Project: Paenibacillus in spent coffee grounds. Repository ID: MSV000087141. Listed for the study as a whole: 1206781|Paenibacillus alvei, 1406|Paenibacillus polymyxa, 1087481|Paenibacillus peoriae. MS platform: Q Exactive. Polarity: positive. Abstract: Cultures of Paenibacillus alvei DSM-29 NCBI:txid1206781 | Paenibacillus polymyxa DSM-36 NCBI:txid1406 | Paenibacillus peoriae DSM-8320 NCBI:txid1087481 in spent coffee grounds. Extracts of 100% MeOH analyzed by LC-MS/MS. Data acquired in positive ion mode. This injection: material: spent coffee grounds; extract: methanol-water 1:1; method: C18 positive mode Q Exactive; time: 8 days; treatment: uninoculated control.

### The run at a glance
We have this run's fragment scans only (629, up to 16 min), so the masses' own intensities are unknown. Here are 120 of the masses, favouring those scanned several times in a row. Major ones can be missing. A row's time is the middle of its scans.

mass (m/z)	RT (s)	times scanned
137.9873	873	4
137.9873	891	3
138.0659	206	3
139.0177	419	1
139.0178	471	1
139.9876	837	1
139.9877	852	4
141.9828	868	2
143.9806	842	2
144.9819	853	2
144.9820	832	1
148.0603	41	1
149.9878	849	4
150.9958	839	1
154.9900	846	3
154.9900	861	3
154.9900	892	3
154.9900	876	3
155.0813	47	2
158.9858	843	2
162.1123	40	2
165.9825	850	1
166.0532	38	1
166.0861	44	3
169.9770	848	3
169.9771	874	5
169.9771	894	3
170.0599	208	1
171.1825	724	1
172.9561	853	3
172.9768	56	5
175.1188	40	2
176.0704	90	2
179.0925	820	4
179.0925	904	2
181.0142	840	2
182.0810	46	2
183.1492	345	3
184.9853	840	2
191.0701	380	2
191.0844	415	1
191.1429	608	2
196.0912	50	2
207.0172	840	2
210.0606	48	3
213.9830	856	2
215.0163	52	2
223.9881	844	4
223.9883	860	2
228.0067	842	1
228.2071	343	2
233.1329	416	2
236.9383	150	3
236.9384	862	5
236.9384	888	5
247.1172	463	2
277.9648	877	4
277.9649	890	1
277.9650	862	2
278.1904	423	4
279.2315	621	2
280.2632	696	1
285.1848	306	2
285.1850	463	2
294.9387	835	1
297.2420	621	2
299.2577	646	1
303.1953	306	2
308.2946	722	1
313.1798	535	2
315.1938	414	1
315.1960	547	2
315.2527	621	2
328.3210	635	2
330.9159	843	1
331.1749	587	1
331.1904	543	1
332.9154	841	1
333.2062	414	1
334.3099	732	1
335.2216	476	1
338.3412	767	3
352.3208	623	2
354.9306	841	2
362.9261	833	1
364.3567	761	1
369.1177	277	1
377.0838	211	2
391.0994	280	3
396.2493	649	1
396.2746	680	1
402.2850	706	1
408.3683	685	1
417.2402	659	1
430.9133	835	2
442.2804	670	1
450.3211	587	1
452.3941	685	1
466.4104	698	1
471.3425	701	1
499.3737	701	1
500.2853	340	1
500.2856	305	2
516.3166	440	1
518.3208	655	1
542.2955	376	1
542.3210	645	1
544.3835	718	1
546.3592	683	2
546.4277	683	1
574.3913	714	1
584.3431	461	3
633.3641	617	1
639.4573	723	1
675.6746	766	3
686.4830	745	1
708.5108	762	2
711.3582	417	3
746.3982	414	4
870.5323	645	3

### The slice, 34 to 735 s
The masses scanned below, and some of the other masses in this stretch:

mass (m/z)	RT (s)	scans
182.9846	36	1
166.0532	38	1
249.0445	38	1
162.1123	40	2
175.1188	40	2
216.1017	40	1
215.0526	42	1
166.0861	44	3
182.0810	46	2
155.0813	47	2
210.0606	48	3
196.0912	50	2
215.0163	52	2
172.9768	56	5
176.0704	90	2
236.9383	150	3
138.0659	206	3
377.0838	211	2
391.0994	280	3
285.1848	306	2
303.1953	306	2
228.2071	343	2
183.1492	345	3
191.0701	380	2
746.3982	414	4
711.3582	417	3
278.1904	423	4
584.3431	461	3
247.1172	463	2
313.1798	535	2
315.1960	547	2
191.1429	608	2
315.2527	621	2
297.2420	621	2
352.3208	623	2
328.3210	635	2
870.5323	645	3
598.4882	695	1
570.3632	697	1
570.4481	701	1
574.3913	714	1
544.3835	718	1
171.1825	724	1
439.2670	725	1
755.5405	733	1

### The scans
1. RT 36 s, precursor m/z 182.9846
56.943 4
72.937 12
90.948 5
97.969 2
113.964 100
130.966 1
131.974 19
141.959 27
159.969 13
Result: Reads as inorganic or metal-containing ion. Estimated probability 0.80.

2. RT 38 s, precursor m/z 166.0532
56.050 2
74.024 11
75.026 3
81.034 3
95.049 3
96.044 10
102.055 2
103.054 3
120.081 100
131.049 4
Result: Tentative composition C5H12NO3S+. Some main peaks are unassigned, so the spectrum may be mixed.

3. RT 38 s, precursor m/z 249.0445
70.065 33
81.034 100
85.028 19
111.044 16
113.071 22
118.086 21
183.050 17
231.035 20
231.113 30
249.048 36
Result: Mass differences fit H2O to 231.035.

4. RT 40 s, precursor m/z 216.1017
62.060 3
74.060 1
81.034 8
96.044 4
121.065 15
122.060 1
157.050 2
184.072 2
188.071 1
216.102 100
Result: Likely formula C13H13NO2 ([M+H]+, ion C13H14NO2+). A better scan would help confirm this. Estimated probability 0.80.
Fragment ions: 62.060 C2H8NO+ | 74.060 C3H8NO+ | 81.034 C5H5O+ | 96.044 C5H6NO+ | 121.065 C8H9O+ | 122.060 C7H8NO+ | 188.071 C11H10NO2+ | 216.102 C13H14NO2+ (precursor)

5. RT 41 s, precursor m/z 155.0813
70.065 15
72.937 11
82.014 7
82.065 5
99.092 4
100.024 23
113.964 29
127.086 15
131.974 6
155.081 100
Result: The ion is C7H11N2O2+.

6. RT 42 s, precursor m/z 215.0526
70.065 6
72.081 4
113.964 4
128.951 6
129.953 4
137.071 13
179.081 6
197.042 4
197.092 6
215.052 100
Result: Mass differences fit H2O to 197.042.

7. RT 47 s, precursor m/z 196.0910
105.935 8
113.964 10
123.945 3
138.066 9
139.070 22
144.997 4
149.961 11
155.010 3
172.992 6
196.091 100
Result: Reads as chromium adduct ion (CrC9H20O+). Estimated probability 0.55.

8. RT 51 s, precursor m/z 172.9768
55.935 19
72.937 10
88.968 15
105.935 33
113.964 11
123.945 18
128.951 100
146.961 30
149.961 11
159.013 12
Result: Reads as inorganic or metal-containing ion. Estimated probability 0.80.

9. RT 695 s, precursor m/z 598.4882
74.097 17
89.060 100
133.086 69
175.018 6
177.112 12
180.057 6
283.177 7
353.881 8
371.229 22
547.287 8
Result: Likely formula C31H64O9 ([M+NH4]+, ion C31H68NO9+). Estimated probability 0.90.
Structure candidates for C31H64O9 [M+NH4]+, most likely first: CCCCCCCCCCCCCCCOCCOCCOCCOCCOCCOCCOCCOCCO, p=26% | CCCCCCCCCCCCCC(C)OCCOCCOCCOCCOCCOCCOCCOCCO (in silico), p=5% | CC(C)CCCC(C)CCCC(C)CCOCCOCCOCCOCCOCCOCCOCCOCCO, p=4% | other, p=65%

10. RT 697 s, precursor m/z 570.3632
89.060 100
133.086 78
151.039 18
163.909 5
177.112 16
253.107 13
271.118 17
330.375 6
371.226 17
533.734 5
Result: Candidate ion formulas, none certain: C30H52NO9+, score 0.77. Assuming C30H52NO9+: fragments: 371.226 C16H35O9+, 271.118 C13H19O6+, 253.107 C13H17O5+, 177.112 C8H17O4+, 151.039 C8H7O3+, 133.086 C6H13O3+, 89.060 C4H9O2+.

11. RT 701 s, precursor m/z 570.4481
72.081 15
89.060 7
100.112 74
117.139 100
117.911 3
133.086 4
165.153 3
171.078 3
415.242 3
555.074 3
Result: Candidate ion formulas, none certain: C31H60N3O6+, score 0.19.

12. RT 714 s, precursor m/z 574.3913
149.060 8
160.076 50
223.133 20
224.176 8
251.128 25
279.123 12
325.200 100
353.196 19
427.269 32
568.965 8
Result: Tentative composition C30H56NO9+. Estimated probability 0.81. Class: Carboxylic acids and derivatives.
Fragment ions: 149.060 C9H9O2+ | 160.076 C10H10NO+ | 223.133 C13H19O3+ | 251.128 C14H19O4+ | 279.123 C15H19O5+ | 325.200 C18H29O5+ | 427.269 C23H39O7+

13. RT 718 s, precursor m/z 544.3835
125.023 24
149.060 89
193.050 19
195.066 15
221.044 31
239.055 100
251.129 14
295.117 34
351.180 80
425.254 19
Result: Not annotated.

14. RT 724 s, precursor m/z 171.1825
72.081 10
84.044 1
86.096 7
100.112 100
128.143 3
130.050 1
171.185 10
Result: Likely formula C10H22N2 ([M+H]+, ion C10H23N2+). Estimated probability 0.86.
Fragment ions: 72.081 C4H10N+ | 86.096 C5H12N+ | 100.112 C6H14N+ | 171.185 C10H23N2+ (precursor)

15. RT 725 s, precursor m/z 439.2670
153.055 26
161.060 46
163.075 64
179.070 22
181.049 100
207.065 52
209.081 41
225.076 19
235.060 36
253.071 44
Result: Candidate ion formulas, none certain: C24H39O7+, score 0.32.

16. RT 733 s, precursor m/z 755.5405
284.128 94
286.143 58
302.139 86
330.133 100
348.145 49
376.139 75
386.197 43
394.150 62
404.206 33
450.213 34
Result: Candidate ion formulas, none certain: C41H75N2O10+, score 0.45.

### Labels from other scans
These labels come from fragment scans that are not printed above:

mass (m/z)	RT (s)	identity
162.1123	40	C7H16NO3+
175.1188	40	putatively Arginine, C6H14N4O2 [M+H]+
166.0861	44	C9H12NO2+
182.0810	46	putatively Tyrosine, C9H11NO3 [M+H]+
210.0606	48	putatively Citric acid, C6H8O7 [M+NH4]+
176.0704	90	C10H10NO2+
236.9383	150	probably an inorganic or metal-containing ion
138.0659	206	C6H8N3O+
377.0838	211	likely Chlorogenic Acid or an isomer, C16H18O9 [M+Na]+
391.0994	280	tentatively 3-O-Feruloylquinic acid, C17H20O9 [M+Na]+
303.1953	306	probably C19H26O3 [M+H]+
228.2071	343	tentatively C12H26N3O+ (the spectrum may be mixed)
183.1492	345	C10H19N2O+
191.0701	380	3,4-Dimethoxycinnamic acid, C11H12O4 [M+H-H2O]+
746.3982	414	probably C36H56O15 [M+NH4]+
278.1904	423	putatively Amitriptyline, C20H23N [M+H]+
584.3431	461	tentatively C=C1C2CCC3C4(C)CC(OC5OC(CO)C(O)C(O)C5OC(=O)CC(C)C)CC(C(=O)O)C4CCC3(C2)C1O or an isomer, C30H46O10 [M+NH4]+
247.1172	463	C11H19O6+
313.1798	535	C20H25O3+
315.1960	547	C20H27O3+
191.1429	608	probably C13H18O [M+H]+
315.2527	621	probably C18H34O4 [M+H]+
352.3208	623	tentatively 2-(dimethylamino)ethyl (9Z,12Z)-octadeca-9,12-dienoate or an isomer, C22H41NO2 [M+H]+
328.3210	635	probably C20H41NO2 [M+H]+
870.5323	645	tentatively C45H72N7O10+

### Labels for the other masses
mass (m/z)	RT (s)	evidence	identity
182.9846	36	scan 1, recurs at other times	probably an inorganic or metal-containing ion (perhaps background, or a peak's tail)
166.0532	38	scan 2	tentatively C5H12NO3S+ (the spectrum may be mixed)
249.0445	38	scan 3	unknown
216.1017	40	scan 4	probably C13H13NO2 [M+H]+
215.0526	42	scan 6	unknown
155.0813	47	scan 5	probably C7H11N2O2+
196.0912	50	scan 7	probably a chromium adduct ion
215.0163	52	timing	probably [M+Na]+ of the molecule that gives 210.0606 (putatively Citric acid)
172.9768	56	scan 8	probably an inorganic or metal-containing ion
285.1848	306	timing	probably [M+H-H2O]+ of the molecule that gives 303.1953 (C19H26O3)
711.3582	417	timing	probably [M+H-H2O]+ of the molecule that gives 746.3982 (C36H56O15)
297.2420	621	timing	probably [M+H-H2O]+ of the molecule that gives 315.2527 (C18H34O4)
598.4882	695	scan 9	probably C31H64O9 [M+NH4]+, in a PEG-type series, so probably a contaminant
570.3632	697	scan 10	unknown
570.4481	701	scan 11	unknown
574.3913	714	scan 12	tentatively C30H56NO9+
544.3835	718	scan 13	unknown
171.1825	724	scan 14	probably C10H22N2 [M+H]+
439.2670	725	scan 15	unknown
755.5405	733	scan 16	unknown

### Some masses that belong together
- At 48 s, 2 masses probably come from one molecule, putatively Citric acid (C6H8O7): 210.0606 [M+NH4]+ and 215.0163 [M+Na]+.
- At 306 s, 2 masses probably come from one molecule, C19H26O3: 303.1953 [M+H]+ and 285.1848 [M+H-H2O]+.
- At 414 s, 2 masses probably come from one molecule, C36H56O15: 746.3982 [M+NH4]+ and 711.3582 [M+H-H2O]+.
- At 621 s, 2 masses probably come from one molecule, C18H34O4: 315.2527 [M+H]+ and 297.2420 [M+H-H2O]+.